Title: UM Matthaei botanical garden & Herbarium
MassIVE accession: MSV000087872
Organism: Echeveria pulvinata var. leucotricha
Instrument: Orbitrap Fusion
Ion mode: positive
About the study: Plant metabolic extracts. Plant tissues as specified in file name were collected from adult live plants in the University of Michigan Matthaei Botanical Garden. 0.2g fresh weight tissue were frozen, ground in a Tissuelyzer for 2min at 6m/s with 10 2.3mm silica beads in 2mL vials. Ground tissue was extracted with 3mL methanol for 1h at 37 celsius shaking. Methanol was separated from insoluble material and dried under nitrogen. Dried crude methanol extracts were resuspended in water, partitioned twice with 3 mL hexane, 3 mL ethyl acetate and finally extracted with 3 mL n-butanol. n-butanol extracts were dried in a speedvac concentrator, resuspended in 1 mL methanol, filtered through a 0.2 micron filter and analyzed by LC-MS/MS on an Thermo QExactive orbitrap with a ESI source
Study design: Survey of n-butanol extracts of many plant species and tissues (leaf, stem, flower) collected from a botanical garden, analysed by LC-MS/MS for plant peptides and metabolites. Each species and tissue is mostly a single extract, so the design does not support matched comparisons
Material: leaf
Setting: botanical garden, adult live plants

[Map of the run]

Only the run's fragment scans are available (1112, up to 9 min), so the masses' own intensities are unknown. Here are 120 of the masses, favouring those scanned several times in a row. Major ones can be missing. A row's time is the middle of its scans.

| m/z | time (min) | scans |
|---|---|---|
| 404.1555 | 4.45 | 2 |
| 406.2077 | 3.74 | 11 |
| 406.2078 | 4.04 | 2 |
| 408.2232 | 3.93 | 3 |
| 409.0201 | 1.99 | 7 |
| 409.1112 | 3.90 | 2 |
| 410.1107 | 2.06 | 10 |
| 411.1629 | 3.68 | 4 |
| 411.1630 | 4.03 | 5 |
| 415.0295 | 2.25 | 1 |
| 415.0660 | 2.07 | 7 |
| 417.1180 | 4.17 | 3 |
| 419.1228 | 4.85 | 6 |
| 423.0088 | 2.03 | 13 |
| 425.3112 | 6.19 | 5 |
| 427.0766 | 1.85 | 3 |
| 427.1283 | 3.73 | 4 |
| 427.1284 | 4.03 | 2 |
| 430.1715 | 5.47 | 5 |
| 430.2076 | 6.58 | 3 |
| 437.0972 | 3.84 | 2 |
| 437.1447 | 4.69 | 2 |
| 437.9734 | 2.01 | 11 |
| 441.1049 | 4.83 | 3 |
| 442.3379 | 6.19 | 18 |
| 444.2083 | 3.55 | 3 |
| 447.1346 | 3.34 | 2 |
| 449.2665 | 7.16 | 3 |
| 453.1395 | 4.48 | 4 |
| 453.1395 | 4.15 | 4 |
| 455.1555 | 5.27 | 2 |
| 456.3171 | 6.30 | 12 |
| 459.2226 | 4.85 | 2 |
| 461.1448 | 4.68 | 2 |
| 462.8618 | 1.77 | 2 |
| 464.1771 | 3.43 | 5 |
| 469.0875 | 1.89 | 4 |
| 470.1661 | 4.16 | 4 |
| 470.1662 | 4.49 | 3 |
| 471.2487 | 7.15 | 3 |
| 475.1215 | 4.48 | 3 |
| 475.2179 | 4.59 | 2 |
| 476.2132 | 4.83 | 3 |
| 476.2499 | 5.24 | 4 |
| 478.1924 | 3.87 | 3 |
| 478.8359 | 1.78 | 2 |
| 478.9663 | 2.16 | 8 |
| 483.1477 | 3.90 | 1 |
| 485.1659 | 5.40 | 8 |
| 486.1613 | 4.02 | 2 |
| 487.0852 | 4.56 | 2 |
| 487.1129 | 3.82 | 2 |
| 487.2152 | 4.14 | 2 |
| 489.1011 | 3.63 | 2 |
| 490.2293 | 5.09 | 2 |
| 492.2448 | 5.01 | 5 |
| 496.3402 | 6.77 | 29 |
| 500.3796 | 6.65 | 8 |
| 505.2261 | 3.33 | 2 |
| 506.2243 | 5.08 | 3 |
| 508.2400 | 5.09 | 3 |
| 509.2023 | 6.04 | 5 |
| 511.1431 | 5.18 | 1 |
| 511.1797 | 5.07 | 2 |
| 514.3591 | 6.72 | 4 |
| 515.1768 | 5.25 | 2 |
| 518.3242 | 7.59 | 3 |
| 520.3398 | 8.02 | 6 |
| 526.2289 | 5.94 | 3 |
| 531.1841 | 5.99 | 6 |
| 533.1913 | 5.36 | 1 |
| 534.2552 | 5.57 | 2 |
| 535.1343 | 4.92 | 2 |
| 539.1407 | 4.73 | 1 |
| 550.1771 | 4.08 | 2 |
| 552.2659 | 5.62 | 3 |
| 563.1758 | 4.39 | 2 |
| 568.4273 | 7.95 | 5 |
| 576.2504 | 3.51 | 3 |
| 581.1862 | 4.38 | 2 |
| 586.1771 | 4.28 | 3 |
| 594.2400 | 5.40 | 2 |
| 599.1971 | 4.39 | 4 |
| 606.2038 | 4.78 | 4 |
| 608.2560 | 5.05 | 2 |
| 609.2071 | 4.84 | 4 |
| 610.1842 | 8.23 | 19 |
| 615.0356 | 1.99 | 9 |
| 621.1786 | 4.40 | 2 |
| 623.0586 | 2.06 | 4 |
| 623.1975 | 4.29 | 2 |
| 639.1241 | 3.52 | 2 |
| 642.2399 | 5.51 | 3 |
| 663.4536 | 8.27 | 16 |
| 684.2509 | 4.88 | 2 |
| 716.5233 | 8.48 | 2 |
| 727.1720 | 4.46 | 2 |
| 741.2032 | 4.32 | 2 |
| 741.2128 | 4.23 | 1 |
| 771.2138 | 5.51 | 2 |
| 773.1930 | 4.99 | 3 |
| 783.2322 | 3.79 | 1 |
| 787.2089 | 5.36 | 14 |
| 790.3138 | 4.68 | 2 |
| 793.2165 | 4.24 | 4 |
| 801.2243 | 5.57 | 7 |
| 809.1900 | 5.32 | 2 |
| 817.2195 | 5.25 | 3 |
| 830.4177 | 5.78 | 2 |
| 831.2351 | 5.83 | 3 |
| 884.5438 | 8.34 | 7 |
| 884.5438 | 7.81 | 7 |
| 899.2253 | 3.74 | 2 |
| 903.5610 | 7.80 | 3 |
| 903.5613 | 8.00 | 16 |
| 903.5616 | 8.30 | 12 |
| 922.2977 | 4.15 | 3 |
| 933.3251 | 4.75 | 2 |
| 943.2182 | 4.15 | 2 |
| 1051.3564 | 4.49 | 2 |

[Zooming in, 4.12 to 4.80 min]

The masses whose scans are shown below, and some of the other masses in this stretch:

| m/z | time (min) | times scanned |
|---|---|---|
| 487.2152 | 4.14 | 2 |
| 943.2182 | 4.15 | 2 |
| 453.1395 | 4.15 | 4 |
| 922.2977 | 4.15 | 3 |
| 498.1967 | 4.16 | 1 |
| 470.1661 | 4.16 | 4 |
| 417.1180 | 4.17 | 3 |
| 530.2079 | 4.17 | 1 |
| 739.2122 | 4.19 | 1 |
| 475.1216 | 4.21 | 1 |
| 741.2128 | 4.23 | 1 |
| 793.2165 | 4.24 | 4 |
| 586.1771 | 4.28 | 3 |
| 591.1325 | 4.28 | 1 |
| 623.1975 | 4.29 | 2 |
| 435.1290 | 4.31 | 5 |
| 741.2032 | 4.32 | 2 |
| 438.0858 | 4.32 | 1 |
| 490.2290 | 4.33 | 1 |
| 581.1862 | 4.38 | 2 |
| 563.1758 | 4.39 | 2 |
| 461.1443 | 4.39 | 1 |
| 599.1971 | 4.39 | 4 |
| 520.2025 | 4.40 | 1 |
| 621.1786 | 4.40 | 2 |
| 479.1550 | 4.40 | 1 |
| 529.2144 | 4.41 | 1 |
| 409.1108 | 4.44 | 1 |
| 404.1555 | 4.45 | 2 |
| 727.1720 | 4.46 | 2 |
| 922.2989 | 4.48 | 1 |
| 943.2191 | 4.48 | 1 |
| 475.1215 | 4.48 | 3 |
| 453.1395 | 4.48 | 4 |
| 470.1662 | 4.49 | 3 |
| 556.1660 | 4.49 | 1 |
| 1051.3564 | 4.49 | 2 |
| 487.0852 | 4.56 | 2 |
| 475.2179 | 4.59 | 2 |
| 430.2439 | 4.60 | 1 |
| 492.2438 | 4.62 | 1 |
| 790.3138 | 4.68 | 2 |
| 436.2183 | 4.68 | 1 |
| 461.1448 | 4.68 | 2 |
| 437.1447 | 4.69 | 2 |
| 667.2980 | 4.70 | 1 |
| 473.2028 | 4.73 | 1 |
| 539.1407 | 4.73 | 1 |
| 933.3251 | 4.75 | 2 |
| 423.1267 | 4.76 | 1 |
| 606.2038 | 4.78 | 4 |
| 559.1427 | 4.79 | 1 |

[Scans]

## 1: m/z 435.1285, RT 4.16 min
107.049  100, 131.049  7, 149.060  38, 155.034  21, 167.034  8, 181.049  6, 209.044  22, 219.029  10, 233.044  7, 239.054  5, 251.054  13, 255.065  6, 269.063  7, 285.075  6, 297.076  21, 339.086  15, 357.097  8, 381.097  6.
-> The ion is C21H23O10+.
Assigned peaks:
- 107.049 C7H7O+
- 131.049 C9H7O+
- 149.060 C9H9O2+
- 155.034 C7H7O4+
- 167.034 C8H7O4+
- 181.049 C9H9O4+
- 209.044 C10H9O5+
- 219.029 C11H7O5+
- 255.065 C15H11O4+
- 297.076 C17H13O5+
- 357.097 C19H17O7+ (C2H6O3 lost)
- 381.097 C21H17O7+ (3 H2O lost)

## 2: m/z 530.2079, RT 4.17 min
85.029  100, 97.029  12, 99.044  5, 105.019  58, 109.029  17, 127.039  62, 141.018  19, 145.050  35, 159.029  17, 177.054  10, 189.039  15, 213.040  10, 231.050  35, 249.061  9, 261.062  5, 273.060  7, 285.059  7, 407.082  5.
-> Ion C20H36NO15+, likely [M+NH4]+ of C20H32O15; structure open.
Assigned peaks:
- 85.029 C4H5O2+
- 97.029 C5H5O2+
- 99.044 C5H7O2+
- 105.019 C3H5O4+
- 109.029 C6H5O2+
- 127.039 C6H7O3+
- 141.018 C6H5O4+
- 145.050 C6H9O4+
- 159.029 C6H7O5+
- 177.054 C10H9O3+
- 189.039 C7H9O6+
- 213.040 C9H9O6+
- 231.050 C9H11O7+
- 249.061 C9H13O8+
- 261.062 C10H13O8+

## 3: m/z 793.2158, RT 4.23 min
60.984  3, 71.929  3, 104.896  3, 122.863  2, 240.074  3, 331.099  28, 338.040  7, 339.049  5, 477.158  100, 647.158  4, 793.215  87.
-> Typhaneoside, COc1cc(-c2oc3cc(O)cc(O)c3c(=O)c2OC2OC(COC3OC(C)C(O)C(O)C3O)C(O)C(O)C2OC2OC(C)C(O)C(O)C2O)ccc1O or a close isomer (C34H42O20, [M+Na]+). Likely class: Flavonoids.
Assigned peaks:
- 339.049 C16H12NaO7+
- 477.158 C18H30NaO13+
- 647.158 C28H32NaO16+
- 793.215 precursor

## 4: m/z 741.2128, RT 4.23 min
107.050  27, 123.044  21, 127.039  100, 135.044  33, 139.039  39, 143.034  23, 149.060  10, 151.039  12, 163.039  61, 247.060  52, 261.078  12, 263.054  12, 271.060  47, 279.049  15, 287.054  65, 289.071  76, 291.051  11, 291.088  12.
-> Low-mass fragments fit 139.039 C7H7O3+, 127.039 C6H7O3+, 123.044 C7H7O2+, 107.050 C7H7O+.

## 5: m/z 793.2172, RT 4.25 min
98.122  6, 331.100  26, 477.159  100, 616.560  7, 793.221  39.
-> Ion C34H42NaO20+, likely [M+Na]+ of C34H42O20; structure open. Likely class: Flavonoids.
Assigned peaks:
- 331.100 C12H20NaO9+
- 477.159 C18H30NaO13+
- 793.221 precursor
Possible structures for C34H42O20 [M+Na]+ (probability):
- COc1cc(-c2oc3cc(O)cc(O)c3c(=O)c2OC2OC(COC3OC(C)C(O)C(O)C3O)C(O)C(OC3OC(C)C(O)C(O)C3O)C2O)ccc1O (0.28)
- Typhaneoside, COc1cc(-c2oc3cc(O)cc(O)c3c(=O)c2OC2OC(COC3OC(C)C(O)C(O)C3O)C(O)C(O)C2OC2OC(C)C(O)C(O)C2O)ccc1O (0.09)
- COc1cc(-c2oc3cc(O)cc(O)c3c(=O)c2OC2OC(COC3OC(C)C(O)C(O)C3O)C(OC3OC(C)C(O)C(O)C3O)C(O)C2O)ccc1O (0.06)
- COc1cc(-c2oc3cc(O)cc(O)c3c(=O)c2OC2OC(COC3OC(C)C(O)C(OC4OC(C)C(O)C(O)C4O)C3O)C(O)C(O)C2O)ccc1O (0.06)
- other (0.51)

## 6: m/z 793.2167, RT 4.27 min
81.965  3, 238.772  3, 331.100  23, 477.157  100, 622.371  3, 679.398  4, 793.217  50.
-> Ion C34H42NaO20+, likely [M+Na]+ of C34H42O20; structure open. Likely class: Flavonoids.
Assigned peaks:
- 331.100 C12H20NaO9+
- 477.157 C27H25O8+
- 793.217 precursor
Possible structures for C34H42O20 [M+Na]+ (probability):
- COc1cc(-c2oc3cc(O)cc(O)c3c(=O)c2OC2OC(COC3OC(C)C(O)C(O)C3O)C(O)C(OC3OC(C)C(O)C(O)C3O)C2O)ccc1O (0.20)
- Typhaneoside, COc1cc(-c2oc3cc(O)cc(O)c3c(=O)c2OC2OC(COC3OC(C)C(O)C(O)C3O)C(O)C(O)C2OC2OC(C)C(O)C(O)C2O)ccc1O (0.10)
- COc1cc(-c2oc3cc(O)cc(O)c3c(=O)c2OC2OC(COC3OC(C)C(O)C(OC4OC(C)C(O)C(O)C4O)C3O)C(O)C(O)C2O)ccc1O (0.07)
- COc1cc(-c2oc3cc(O)cc(O)c3c(=O)c2OC2OC(COC3OC(C)C(O)C(O)C3O)C(OC3OC(C)C(O)C(O)C3O)C(O)C2O)ccc1O (0.06)
- other (0.57)

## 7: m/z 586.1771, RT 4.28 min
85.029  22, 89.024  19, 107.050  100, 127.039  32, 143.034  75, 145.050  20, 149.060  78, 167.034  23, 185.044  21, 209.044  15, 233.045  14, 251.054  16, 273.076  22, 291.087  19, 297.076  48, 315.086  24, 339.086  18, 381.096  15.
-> Ion C25H32NO15+, likely [M+NH4]+ of C25H28O15; structure open.
Assigned peaks:
- 85.029 C4H5O2+
- 89.024 C3H5O3+
- 107.050 C7H7O+
- 127.039 C6H7O3+
- 143.034 C6H7O4+
- 145.050 C6H9O4+
- 149.060 C9H9O2+
- 167.034 C8H7O4+
- 185.044 C8H9O5+
- 209.044 C10H9O5+
- 233.045 C12H9O5+
- 273.076 C15H13O5+
- 291.087 C15H15O6+
- 297.076 C17H13O5+

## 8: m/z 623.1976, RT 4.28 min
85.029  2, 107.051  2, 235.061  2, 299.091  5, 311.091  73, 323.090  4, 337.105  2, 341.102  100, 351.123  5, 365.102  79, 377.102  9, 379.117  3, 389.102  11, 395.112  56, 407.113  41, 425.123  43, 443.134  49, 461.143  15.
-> Tentatively COc1ccc(-c2cc(=O)c3c(O)c(C4OC(CO)C(O)C(O)C4OC4OC(CO)C(O)C(O)C4O)c(OC)cc3o2)cc1 or a related isomer (C29H34O15, [M+H]+). Likely class: Flavonoids.
Assigned peaks:
- 299.091 C17H15O5+
- 311.091 C18H15O5+
- 341.102 C19H17O6+
- 351.123 C21H19O5+
- 365.102 C21H17O6+
- 425.123 C23H21O8+
- 443.134 C23H23O9+

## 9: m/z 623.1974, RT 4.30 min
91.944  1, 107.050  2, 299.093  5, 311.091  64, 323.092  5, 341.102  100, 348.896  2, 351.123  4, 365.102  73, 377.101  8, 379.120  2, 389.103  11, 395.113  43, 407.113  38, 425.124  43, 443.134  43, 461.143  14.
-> Tentatively COc1ccc(-c2cc(=O)c3c(O)c(C4OC(CO)C(O)C(O)C4OC4OC(CO)C(O)C(O)C4O)c(OC)cc3o2)cc1 or a related isomer (C29H34O15, [M+H]+). Likely class: Flavonoids.
Assigned peaks:
- 299.093 C17H15O5+
- 311.091 C18H15O5+
- 323.092 C19H15O5+
- 341.102 C19H17O6+
- 365.102 C21H17O6+
- 395.113 C22H19O7+
- 425.124 C23H21O8+
- 443.134 C23H23O9+

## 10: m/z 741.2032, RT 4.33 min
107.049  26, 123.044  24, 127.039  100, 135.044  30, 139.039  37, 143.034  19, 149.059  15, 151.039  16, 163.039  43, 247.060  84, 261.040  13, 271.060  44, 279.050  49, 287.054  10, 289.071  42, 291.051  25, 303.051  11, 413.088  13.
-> Ion C36H37O17+, likely [M+H]+ of C36H36O17; structure open. Likely class: Flavonoids.
Assigned peaks:
- 107.049 C7H7O+
- 123.044 C7H7O2+
- 127.039 C6H7O3+
- 135.044 C8H7O2+
- 139.039 C7H7O3+
- 143.034 C6H7O4+
- 149.059 C9H9O2+
- 151.039 C8H7O3+
- 163.039 C9H7O3+
- 247.060 C13H11O5+
- 261.040 C13H9O6+
- 271.060 C15H11O5+
- 279.050 C13H11O7+
- 289.071 C15H13O6+
- 291.051 C14H11O7+
- 303.051 C15H11O7+
- 413.088 C21H17O9+
Possible structures for C36H36O17 [M+H]+ (probability):
- 7-O-Glucopyranosylcatechin-(4alpha->8)-catechin, OCC1OC(Oc2cc(O)c3c(c2)OC(c2ccc(O)c(O)c2)C(O)C3c2c(O)cc(O)c3c2OC(c2ccc(O)c(O)c2)C(O)C3)C(O)C(O)C1O (0.06)
- OCC1OC(OC2C(c3ccc(O)c(O)c3)Oc3cc(O)cc(O)c3C2c2c(O)cc(O)c3c2OC(c2ccc(O)c(O)c2)C(O)C3)C(O)C(O)C1O (0.05)
- other (0.89)

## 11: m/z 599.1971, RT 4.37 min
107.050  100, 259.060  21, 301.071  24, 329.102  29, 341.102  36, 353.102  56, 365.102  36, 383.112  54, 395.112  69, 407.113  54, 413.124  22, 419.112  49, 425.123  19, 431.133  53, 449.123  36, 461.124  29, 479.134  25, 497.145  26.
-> Tentatively Phloretin + C-Hex, C-Hex, O=C(CCc1ccc(O)cc1)c1c(O)c(C2OC(CO)C(O)C(O)C2O)c(O)c(C2OC(CO)C(O)C(O)C2O)c1O (C27H34O15, [M+H]+).

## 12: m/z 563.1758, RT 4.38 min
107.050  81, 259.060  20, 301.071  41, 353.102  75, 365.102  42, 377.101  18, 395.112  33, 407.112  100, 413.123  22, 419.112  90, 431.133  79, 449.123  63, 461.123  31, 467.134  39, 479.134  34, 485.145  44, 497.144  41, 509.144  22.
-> Elutes with scan 11, and the two masses fit one molecule, C27H34O15, as [M+H]+ there and [M+H-2H2O]+ here. The ion is then C27H31O13+.
Assigned peaks:
- 107.050 C7H7O+
- 259.060 C14H11O5+
- 301.071 C16H13O6+
- 353.102 C20H17O6+
- 365.102 C21H17O6+
- 395.112 C22H19O7+
- 413.123 C22H21O8+
- 449.123 C25H21O8+
- 461.123 C26H21O8+
- 467.134 C25H23O9+
- 479.134 C26H23O9+
- 485.145 C25H25O10+ (C2H6O3 lost)
- 497.144 C26H25O10+
- 509.144 C27H25O10+ (3 H2O lost)

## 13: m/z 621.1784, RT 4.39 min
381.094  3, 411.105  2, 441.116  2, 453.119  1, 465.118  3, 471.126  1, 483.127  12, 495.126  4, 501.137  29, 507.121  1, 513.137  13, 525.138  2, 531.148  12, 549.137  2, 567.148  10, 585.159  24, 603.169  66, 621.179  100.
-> Comes out with scan 11, and together they fit one molecule, C27H34O15, as [M+H]+ there and [M+Na]+ here. Tentatively Phloretin + C-Hex, C-Hex, O=C(CCc1ccc(O)cc1)c1c(O)c(C2OC(CO)C(O)C(O)C2O)c(O)c(C2OC(CO)C(O)C(O)C2O)c1O (C27H34O15, [M+Na]+). Likely class: Linear 1,3-diarylpropanoids.
Assigned peaks:
- 465.118 C25H21O9+
- 483.127 C23H24NaO10+
- 501.137 C23H26NaO11+
- 513.137 C24H26NaO11+
- 531.148 C24H28NaO12+ (C3H6O3 lost)
- 603.169 C27H32NaO14+ (H2O lost)
- 621.179 precursor
Possible structures for C27H34O15 [M+Na]+ (probability):
- Phloretin + C-Hex, C-Hex, O=C(CCc1ccc(O)cc1)c1c(O)c(C2OC(CO)C(O)C(O)C2O)c(O)c(C2OC(CO)C(O)C(O)C2O)c1O (0.51)
- O=C(CCc1cc(C2OC(CO)C(O)C(O)C2O)c(O)c(C2OC(CO)C(O)C(O)C2O)c1)c1c(O)cc(O)cc1O (0.08)
- O=C(CCc1ccc(O)c(C2OC(CO)C(O)C(O)C2O)c1C1OC(CO)C(O)C(O)C1O)c1c(O)cc(O)cc1O (0.06)
- O=C(CCc1cccc(O)c1)c1c(O)c(C2OC(CO)C(O)C(O)C2O)c(O)c(C2OC(CO)C(O)C(O)C2O)c1O (in silico) (0.05)
- other (0.30)

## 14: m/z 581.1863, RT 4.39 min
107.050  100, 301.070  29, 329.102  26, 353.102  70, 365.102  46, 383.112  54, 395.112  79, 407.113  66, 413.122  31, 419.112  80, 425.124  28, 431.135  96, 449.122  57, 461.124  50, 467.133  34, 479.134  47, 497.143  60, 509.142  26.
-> Comes out with scan 11, and together they fit one molecule, C27H34O15, as [M+H]+ there and [M+H-H2O]+ here. The ion is then C27H33O14+.

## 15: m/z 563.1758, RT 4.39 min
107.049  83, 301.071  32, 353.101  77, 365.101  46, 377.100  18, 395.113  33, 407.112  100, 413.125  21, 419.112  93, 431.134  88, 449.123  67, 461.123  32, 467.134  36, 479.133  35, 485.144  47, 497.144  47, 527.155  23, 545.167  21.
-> Elutes with scan 11, and the two masses fit one molecule, C27H34O15, as [M+H]+ there and [M+H-2H2O]+ here. The ion is then C27H31O13+.
Assigned peaks:
- 107.049 C7H7O+
- 301.071 C16H13O6+
- 395.113 C22H19O7+
- 413.125 C22H21O8+
- 431.134 C22H23O9+
- 449.123 C25H21O8+
- 461.123 C26H21O8+
- 467.134 C25H23O9+
- 485.144 C25H25O10+ (C2H6O3 lost)
- 497.144 C26H25O10+
- 527.155 C27H27O11+ (2 H2O lost)
- 545.167 C27H29O12+ (H2O lost)

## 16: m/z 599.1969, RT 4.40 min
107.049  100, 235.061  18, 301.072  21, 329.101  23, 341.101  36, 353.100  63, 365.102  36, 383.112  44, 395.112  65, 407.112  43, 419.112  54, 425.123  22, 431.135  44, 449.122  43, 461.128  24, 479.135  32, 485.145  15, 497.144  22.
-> [M+H]+ of C27H34O15, probably Phloretin + C-Hex, C-Hex, O=C(CCc1ccc(O)cc1)c1c(O)c(C2OC(CO)C(O)C(O)C2O)c(O)c(C2OC(CO)C(O)C(O)C2O)c1O.

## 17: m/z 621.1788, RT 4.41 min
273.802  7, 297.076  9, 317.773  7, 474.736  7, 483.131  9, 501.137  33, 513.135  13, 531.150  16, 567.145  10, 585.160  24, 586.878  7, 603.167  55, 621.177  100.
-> Appears at about the same time as scan 16, and the two masses fit one molecule, C27H34O15, as [M+H]+ there and [M+Na]+ here. That would make the ion C27H34NaO15+.

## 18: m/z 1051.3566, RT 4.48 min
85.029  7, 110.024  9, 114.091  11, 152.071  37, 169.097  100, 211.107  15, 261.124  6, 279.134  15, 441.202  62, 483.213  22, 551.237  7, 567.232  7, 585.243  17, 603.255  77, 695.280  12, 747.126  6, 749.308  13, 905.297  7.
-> Low-mass fragments fit 152.071 C8H10NO2+, 114.091 C6H12NO+, 110.024 C5H4NO2+, 85.029 C4H5O2+.

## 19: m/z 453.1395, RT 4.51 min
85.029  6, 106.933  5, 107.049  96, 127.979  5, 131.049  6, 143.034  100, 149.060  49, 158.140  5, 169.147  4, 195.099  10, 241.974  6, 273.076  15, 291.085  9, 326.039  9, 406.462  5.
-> Ion C21H25O11+, likely [M+H]+ of C21H24O11; structure open. Likely class: Flavonoids.
Assigned peaks:
- 85.029 C4H5O2+
- 107.049 C7H7O+
- 131.049 C9H7O+
- 143.034 C6H7O4+
- 149.060 C9H9O2+
- 273.076 C15H13O5+

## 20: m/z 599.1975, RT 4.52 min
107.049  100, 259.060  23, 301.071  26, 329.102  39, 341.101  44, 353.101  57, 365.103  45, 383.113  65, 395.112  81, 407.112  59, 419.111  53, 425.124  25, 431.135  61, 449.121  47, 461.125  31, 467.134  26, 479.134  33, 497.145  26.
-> Tentatively Phloretin + C-Hex, C-Hex, O=C(CCc1ccc(O)cc1)c1c(O)c(C2OC(CO)C(O)C(O)C2O)c(O)c(C2OC(CO)C(O)C(O)C2O)c1O (C27H34O15, [M+H]+).

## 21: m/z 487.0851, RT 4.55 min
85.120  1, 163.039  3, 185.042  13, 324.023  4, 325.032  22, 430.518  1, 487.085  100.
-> Hyperoside, O=c1c(OC2OC(CO)C(O)C(O)C2O)c(-c2ccc(O)c(O)c2)oc2cc(O)cc(O)c12 or a close isomer (C21H20O12, [M+Na]+). Likely class: Flavonoids.
Assigned peaks:
- 163.039 C9H7O3+
- 185.042 C6H10NaO5+
- 325.032 C15H10NaO7+
- 487.085 precursor
Possible structures for C21H20O12 [M+Na]+ (probability):
- Hyperoside, O=c1c(OC2OC(CO)C(O)C(O)C2O)c(-c2ccc(O)c(O)c2)oc2cc(O)cc(O)c12 (0.30)
- Isoquercitroside, O=c1c(OC2OC(C(O)CO)C(O)C2O)c(-c2ccc(O)c(O)c2)oc2cc(O)cc(O)c12 (0.09)
- O=c1c(OC2OC(CO)C(O)C(O)C2O)c(-c2cc(O)cc(O)c2)oc2cc(O)cc(O)c12 (0.03)
- other (0.58)

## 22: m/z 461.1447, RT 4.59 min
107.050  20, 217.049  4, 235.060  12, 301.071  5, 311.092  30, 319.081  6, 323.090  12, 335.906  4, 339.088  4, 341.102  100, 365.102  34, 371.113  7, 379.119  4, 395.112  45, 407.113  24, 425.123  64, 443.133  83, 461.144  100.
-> Ion C23H25O10+, likely [M+H]+ of C23H24O10; structure open.
Assigned peaks:
- 107.050 C7H7O+
- 217.049 C12H9O4+
- 235.060 C12H11O5+
- 301.071 C16H13O6+
- 311.092 C18H15O5+
- 319.081 C16H15O7+
- 339.088 C19H15O6+
- 341.102 C19H17O6+
- 365.102 C21H17O6+
- 371.113 C20H19O7+ (C3H6O3 lost)
- 407.113 C23H19O7+ (3 H2O lost)
- 461.144 precursor

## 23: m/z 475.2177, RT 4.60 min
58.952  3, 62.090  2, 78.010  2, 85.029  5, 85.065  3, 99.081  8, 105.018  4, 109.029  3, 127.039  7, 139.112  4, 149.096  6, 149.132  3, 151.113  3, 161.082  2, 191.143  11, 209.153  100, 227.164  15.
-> The ion is C22H35O11+.
Assigned peaks:
- 85.029 C4H5O2+
- 99.081 C6H11O+
- 127.039 C6H7O3+
- 149.096 C10H13O+
- 191.143 C13H19O+
- 209.153 C13H21O2+
- 227.164 C13H23O3+

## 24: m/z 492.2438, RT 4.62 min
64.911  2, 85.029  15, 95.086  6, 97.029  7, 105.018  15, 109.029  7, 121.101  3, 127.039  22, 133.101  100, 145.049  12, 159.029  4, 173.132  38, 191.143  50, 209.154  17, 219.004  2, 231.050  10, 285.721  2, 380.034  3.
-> Ion C22H38NO11+, likely [M+NH4]+ of C22H34O11; structure open.
Assigned peaks:
- 85.029 C4H5O2+
- 95.086 C7H11+
- 97.029 C5H5O2+
- 105.018 C3H5O4+
- 109.029 C6H5O2+
- 127.039 C6H7O3+
- 133.101 C10H13+
- 145.049 C6H9O4+
- 173.132 C13H17+
- 191.143 C13H19O+
- 209.154 C13H21O2+
- 231.050 C9H11O7+

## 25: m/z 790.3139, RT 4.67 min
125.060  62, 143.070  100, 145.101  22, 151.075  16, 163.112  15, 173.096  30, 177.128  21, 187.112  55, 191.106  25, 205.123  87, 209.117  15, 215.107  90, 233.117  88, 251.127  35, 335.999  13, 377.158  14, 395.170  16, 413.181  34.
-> Ion C35H52NO19+, likely [M+NH4]+ of C35H48O19; structure open. A better scan would help confirm this.
Assigned peaks:
- 125.060 C7H9O2+
- 143.070 C7H11O3+
- 145.101 C11H13+
- 151.075 C9H11O2+
- 163.112 C11H15O+
- 173.096 C12H13O+
- 177.128 C12H17O+
- 187.112 C13H15O+
- 191.106 C12H15O2+
- 205.123 C13H17O2+
- 215.107 C14H15O2+
- 233.117 C14H17O3+
- 251.127 C14H19O4+
- 395.170 C20H27O8+
- 413.181 C20H29O9+

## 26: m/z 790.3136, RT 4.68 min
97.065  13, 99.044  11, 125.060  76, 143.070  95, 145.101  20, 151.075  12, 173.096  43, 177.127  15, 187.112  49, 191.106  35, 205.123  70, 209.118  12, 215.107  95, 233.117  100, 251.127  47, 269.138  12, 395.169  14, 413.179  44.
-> Tentative composition C35H52NO19+. A better scan would help confirm this.
Assigned peaks:
- 97.065 C6H9O+
- 99.044 C5H7O2+
- 125.060 C7H9O2+
- 143.070 C7H11O3+
- 145.101 C11H13+
- 151.075 C9H11O2+
- 173.096 C12H13O+
- 187.112 C13H15O+
- 205.123 C13H17O2+
- 209.118 C12H17O3+
- 215.107 C14H15O2+
- 233.117 C14H17O3+
- 269.138 C14H21O5+
- 413.179 C30H23NO+•

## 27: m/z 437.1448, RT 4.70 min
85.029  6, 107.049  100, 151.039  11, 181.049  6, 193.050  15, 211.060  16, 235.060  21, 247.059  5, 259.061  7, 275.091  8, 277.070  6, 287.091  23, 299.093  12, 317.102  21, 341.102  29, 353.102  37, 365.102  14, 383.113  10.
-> Likely Nothofagin, O=C(CCc1ccc(O)cc1)c1c(O)cc(O)c(C2OC(CO)C(O)C(O)C2O)c1O or a close isomer (C21H24O10, [M+H]+). Likely class: Linear 1,3-diarylpropanoids.
Assigned peaks:
- 85.029 C4H5O2+
- 107.049 C7H7O+
- 151.039 C8H7O3+
- 181.049 C9H9O4+
- 193.050 C10H9O4+
- 211.060 C10H11O5+
- 235.060 C12H11O5+
- 259.061 C14H11O5+
- 275.091 C15H15O5+
- 287.091 C16H15O5+
- 299.093 C17H15O5+
- 317.102 C17H17O6+
- 341.102 C19H17O6+
- 353.102 C20H17O6+
- 365.102 C21H17O6+
- 383.113 C21H19O7+ (3 H2O lost)
Possible structures for C21H24O10 [M+H]+ (probability):
- Nothofagin, O=C(CCc1ccc(O)cc1)c1c(O)cc(O)c(C2OC(CO)C(O)C(O)C2O)c1O (0.47)
- Phloridzin, O=C(CCc1ccc(O)cc1)c1c(O)cc(O)cc1OC1OC(CO)C(O)C(O)C1O (0.03)
- other (0.50)

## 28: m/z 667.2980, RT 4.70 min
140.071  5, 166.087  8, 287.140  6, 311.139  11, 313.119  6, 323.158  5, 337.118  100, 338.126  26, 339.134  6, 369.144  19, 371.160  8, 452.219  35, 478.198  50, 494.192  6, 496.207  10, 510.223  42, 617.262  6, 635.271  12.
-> Ion C34H43N4O10+, likely [M+H]+ of C34H42N4O10; structure open. Likely class: Tetrapyrroles and derivatives.
Assigned peaks:
- 140.071 C7H10NO2+
- 166.087 C9H12NO2+
- 287.140 C16H19N2O3+
- 313.119 C17H17N2O4+
- 338.126 C19H18N2O4+•
- 339.134 C19H19N2O4+
- 369.144 C20H21N2O5+
- 452.219 C25H30N3O5+
- 478.198 C26H28N3O6+
- 494.192 C26H28N3O7+
- 496.207 C26H30N3O7+
- 510.223 C27H32N3O7+
- 617.262 C33H37N4O8+
- 635.271 C33H39N4O9+ (CH4O lost)
Possible structures for C34H42N4O10 [M+H]+ (probability):
- COC(=O)C1C(=O)c2c([nH]c(CC3NC(=O)C(C)=C3CCO)c2C)C1c1[nH]c(CC2NC(=O)C(C(O)CO)=C2C)c(C)c1CCC(=O)O (in silico) (0.16)
- other (0.84)

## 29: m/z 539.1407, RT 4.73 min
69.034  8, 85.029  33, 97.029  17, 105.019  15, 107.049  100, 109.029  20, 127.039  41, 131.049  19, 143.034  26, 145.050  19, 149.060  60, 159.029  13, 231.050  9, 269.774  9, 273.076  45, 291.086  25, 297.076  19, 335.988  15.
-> Tentative composition C24H27O14+.
Assigned peaks:
- 69.034 C4H5O+
- 85.029 C4H5O2+
- 97.029 C5H5O2+
- 105.019 C3H5O4+
- 107.049 C7H7O+
- 109.029 C6H5O2+
- 127.039 C6H7O3+
- 131.049 C9H7O+
- 143.034 C6H7O4+
- 145.050 C6H9O4+
- 149.060 C9H9O2+
- 159.029 C6H7O5+
- 231.050 C9H11O7+
- 273.076 C15H13O5+
- 291.086 C15H15O6+
- 297.076 C17H13O5+

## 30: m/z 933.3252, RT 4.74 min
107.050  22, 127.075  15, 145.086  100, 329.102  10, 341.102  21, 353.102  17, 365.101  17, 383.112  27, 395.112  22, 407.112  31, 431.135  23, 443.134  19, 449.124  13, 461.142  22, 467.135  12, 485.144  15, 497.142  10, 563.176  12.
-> Low-mass fragments fit 145.086 C7H13O3+, 127.075 C7H11O2+, 107.050 C7H7O+.

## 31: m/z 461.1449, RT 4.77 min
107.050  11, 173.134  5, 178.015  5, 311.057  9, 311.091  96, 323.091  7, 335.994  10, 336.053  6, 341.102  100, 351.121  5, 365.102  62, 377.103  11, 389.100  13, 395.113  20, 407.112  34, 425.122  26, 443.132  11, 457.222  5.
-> Ion C23H25O10+, likely [M+H]+ of C23H24O10; structure open.
Assigned peaks:
- 107.050 C7H7O+
- 311.057 C17H11O6+
- 311.091 C18H15O5+
- 341.102 C19H17O6+
- 365.102 C21H17O6+
- 377.103 C22H17O6+
- 395.113 C22H19O7+
- 407.112 C23H19O7+ (3 H2O lost)

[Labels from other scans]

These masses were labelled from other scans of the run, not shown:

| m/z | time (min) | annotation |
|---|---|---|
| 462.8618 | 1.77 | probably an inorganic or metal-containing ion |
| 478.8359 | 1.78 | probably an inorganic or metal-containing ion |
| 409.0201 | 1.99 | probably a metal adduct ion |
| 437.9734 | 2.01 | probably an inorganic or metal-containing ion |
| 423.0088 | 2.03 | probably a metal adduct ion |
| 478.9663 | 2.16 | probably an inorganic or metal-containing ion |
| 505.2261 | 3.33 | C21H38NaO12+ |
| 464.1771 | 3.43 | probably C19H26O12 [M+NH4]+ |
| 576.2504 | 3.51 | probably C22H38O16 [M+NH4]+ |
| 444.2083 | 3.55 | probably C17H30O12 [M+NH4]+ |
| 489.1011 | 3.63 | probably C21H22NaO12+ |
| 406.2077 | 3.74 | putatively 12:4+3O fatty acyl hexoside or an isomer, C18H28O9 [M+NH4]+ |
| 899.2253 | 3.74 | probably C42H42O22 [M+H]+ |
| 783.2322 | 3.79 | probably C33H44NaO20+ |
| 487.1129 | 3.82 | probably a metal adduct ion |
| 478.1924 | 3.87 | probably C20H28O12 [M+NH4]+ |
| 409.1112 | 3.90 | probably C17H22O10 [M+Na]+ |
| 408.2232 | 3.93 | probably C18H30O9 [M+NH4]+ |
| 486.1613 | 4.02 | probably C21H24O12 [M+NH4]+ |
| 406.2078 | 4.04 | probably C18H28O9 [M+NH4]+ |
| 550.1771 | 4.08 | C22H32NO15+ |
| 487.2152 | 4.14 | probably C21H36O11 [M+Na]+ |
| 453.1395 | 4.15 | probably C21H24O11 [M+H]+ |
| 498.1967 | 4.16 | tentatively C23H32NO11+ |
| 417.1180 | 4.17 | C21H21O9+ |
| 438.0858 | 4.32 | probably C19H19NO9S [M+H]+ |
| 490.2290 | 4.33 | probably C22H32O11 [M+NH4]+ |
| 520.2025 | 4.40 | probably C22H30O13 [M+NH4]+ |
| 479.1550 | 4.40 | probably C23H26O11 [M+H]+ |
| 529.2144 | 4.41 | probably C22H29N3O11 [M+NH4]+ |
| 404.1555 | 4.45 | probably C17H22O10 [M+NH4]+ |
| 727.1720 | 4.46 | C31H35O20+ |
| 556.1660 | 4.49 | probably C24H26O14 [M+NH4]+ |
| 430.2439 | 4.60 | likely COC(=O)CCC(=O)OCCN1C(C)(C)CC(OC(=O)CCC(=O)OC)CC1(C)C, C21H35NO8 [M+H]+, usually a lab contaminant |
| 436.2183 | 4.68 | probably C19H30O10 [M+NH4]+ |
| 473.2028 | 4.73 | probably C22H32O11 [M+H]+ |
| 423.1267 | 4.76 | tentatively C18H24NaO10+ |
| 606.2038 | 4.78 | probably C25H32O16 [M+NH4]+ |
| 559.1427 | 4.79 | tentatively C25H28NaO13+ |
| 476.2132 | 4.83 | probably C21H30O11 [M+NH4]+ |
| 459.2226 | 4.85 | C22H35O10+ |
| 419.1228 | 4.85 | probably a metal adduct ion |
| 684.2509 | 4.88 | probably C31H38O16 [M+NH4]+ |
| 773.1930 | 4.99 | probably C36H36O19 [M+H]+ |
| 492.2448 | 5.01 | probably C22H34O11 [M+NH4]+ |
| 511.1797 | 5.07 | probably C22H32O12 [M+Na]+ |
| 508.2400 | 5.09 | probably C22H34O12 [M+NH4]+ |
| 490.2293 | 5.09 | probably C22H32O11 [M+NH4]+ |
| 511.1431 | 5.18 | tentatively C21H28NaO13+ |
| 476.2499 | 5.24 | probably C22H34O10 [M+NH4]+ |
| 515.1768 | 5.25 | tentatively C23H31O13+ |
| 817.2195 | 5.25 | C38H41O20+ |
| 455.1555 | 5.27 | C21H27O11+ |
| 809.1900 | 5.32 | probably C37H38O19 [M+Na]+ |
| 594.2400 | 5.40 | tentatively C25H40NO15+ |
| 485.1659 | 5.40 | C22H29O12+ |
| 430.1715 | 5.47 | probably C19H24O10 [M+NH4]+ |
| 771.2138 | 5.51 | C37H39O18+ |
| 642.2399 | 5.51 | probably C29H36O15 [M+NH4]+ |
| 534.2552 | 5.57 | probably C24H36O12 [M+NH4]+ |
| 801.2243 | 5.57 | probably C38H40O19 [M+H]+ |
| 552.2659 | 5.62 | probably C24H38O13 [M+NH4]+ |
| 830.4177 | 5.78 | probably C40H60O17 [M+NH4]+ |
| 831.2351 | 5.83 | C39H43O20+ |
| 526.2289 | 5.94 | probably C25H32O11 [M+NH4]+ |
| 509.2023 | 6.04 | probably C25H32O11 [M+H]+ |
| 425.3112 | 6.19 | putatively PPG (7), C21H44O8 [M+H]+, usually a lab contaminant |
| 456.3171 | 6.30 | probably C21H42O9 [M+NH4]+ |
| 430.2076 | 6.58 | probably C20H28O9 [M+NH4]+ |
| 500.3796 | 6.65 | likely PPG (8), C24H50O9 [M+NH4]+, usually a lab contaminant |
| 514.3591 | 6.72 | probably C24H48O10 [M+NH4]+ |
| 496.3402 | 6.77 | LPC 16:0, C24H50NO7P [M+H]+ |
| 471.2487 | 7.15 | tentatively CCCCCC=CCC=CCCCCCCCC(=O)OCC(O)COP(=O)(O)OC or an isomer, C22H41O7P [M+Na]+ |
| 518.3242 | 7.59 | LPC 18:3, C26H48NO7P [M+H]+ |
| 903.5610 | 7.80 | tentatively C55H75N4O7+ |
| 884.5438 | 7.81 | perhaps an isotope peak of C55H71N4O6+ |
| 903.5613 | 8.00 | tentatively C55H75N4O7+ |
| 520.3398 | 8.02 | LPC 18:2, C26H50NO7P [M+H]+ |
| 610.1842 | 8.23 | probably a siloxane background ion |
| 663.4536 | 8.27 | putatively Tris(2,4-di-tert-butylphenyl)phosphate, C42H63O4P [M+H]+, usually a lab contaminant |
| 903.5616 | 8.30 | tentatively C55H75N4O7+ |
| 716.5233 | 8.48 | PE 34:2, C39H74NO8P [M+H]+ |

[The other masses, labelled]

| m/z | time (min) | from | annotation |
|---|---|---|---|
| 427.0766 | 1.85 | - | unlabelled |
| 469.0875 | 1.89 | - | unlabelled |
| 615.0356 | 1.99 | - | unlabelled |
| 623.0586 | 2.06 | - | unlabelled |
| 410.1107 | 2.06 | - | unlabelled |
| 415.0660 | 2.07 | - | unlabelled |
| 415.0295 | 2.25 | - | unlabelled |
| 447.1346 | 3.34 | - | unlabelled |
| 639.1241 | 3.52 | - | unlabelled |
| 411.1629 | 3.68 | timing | probably [M+Na]+ of the molecule that gives 406.2077 (putatively 12:4+3O fatty acyl hexoside or an isomer) |
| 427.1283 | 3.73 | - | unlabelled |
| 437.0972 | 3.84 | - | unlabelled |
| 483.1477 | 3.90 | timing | probably [M+Na]+ of the molecule that gives 478.1924 (C20H28O12) |
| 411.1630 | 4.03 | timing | probably [M+Na]+ of the molecule that gives 406.2078 (C18H28O9) |
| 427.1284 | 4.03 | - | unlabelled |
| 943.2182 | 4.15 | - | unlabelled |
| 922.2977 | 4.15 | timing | probably [2M+NH4]+ of the molecule that gives 453.1395 (C21H24O11) |
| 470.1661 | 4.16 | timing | probably [M+NH4]+ of the molecule that gives 453.1395 (C21H24O11) |
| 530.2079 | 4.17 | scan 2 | probably C20H32O15 [M+NH4]+ |
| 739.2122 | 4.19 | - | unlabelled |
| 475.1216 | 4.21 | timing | probably [M+Na]+ of the molecule that gives 453.1395 (C21H24O11) |
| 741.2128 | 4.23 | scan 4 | unlabelled |
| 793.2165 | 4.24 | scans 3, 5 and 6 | Typhaneoside or an isomer, C34H42O20 [M+Na]+ |
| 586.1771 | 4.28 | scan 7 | probably C25H28O15 [M+NH4]+ |
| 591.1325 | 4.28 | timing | probably [M+Na]+ of the molecule that gives 586.1771 (C25H28O15) |
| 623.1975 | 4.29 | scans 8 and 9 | tentatively COc1ccc(-c2cc(=O)c3c(O)c(C4OC(CO)C(O)C(O)C4OC4OC(CO)C(O)C(O)C4O)c(OC)cc3o2)cc1 or an isomer, C29H34O15 [M+H]+ |
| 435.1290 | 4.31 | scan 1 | C21H23O10+ |
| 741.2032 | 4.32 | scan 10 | probably C36H36O17 [M+H]+ |
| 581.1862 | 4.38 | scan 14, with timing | probably [M+H-H2O]+ of the molecule that gives 599.1971 (likely Phloretin + C-Hex, C-Hex) |
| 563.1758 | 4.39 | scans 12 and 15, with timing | probably [M+H-2H2O]+ of the molecule that gives 599.1971 (likely Phloretin + C-Hex, C-Hex) |
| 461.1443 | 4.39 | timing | probably [M+H-H2O]+ of the molecule that gives 479.1550 (C23H26O11) |
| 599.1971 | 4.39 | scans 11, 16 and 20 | likely Phloretin + C-Hex, C-Hex, C27H34O15 [M+H]+ |
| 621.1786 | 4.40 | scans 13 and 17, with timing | probably [M+Na]+ of the molecule that gives 599.1971 (likely Phloretin + C-Hex, C-Hex) |
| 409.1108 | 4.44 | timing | probably [M+Na]+ of the molecule that gives 404.1555 (C17H22O10) |
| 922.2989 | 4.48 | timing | probably [2M+NH4]+ of the molecule that gives 453.1395 (C21H24O11) |
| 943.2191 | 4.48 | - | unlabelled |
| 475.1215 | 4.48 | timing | probably [M+Na]+ of the molecule that gives 453.1395 (C21H24O11) |
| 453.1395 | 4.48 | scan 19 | probably C21H24O11 [M+H]+ |
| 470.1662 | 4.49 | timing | probably [M+NH4]+ of the molecule that gives 453.1395 (C21H24O11) |
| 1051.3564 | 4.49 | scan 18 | unlabelled |
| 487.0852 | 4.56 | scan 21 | Hyperoside or an isomer, C21H20O12 [M+Na]+ |
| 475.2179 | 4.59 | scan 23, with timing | probably [M+H]+ of the molecule that gives 492.2438 (C22H34O11) |
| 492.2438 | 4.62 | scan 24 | probably C22H34O11 [M+NH4]+ |
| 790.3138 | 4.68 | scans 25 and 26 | probably C35H48O19 [M+NH4]+ |
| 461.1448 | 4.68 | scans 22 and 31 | probably C23H24O10 [M+H]+ |
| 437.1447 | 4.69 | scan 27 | likely Nothofagin or an isomer, C21H24O10 [M+H]+ |
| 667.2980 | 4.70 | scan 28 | probably C34H42N4O10 [M+H]+ |
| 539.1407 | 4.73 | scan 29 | tentatively C24H27O14+ |
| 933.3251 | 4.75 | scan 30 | unlabelled |
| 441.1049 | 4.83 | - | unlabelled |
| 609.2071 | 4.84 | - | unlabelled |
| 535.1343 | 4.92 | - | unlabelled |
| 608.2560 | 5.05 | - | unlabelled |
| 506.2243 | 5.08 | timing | probably [M+NH4]+ of the molecule that gives 511.1797 (C22H32O12) |
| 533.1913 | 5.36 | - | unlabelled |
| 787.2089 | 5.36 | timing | probably [M+H]+ of the molecule that gives 809.1900 (C37H38O19) |
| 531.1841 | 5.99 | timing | probably [M+Na]+ of the molecule that gives 509.2023 (C25H32O11) |
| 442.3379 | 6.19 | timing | probably [M+NH4]+ of the molecule that gives 425.3112 (putatively PPG (7)), usually a lab contaminant |
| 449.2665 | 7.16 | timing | probably [M+H]+ of the molecule that gives 471.2487 (tentatively CCCCCC=CCC=CCCCCCCCC(=O)OCC(O)COP(=O)(O)OC or an isomer) |
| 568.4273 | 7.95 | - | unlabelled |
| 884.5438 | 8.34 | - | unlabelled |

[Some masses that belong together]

- At 3.74 min, 2 masses probably come from one molecule, putatively 12:4+3O fatty acyl hexoside or an isomer (C18H28O9): 406.2077 [M+NH4]+ and 411.1629 [M+Na]+.
- At 3.87 min, 2 masses probably come from one molecule, C20H28O12: 478.1924 [M+NH4]+ and 483.1477 [M+Na]+.
- At 4.04 min, 2 masses probably come from one molecule, C18H28O9: 406.2078 [M+NH4]+ and 411.1630 [M+Na]+.
- At 4.15 min, 4 masses probably come from one molecule, C21H24O11: 453.1395 [M+H]+, 475.1216 [M+Na]+, 470.1661 [M+NH4]+ and 922.2977 [2M+NH4]+.
- At 4.28 min, 2 masses probably come from one molecule, C25H28O15: 586.1771 [M+NH4]+ and 591.1325 [M+Na]+.
- At 4.39 min, 4 masses probably come from one molecule, likely Phloretin + C-Hex, C-Hex (C27H34O15): 599.1971 [M+H]+, 621.1786 [M+Na]+, 581.1862 [M+H-H2O]+ and 563.1758 [M+H-2H2O]+.
- At 4.40 min, 2 masses probably come from one molecule, C23H26O11: 479.1550 [M+H]+ and 461.1443 [M+H-H2O]+.
- At 4.45 min, 2 masses probably come from one molecule, C17H22O10: 404.1555 [M+NH4]+ and 409.1108 [M+Na]+.
- At 4.48 min, 4 masses probably come from one molecule, C21H24O11: 453.1395 [M+H]+, 475.1215 [M+Na]+, 470.1662 [M+NH4]+ and 922.2989 [2M+NH4]+.
- At 4.62 min, 2 masses probably come from one molecule, C22H34O11: 492.2438 [M+NH4]+ and 475.2179 [M+H]+.
- At 5.07 min, 2 masses probably come from one molecule, C22H32O12: 511.1797 [M+Na]+ and 506.2243 [M+NH4]+.
- At 5.32 min, 2 masses probably come from one molecule, C37H38O19: 809.1900 [M+Na]+ and 787.2089 [M+H]+.
- At 6.04 min, 2 masses probably come from one molecule, C25H32O11: 509.2023 [M+H]+ and 531.1841 [M+Na]+.
- At 6.19 min, 2 masses probably come from one molecule, putatively PPG (7) (C21H44O8), usually a lab contaminant: 425.3112 [M+H]+ and 442.3379 [M+NH4]+.
- At 7.15 min, 2 masses probably come from one molecule, tentatively CCCCCC=CCC=CCCCCCCCC(=O)OCC(O)COP(=O)(O)OC or an isomer (C22H41O7P): 471.2487 [M+Na]+ and 449.2665 [M+H]+.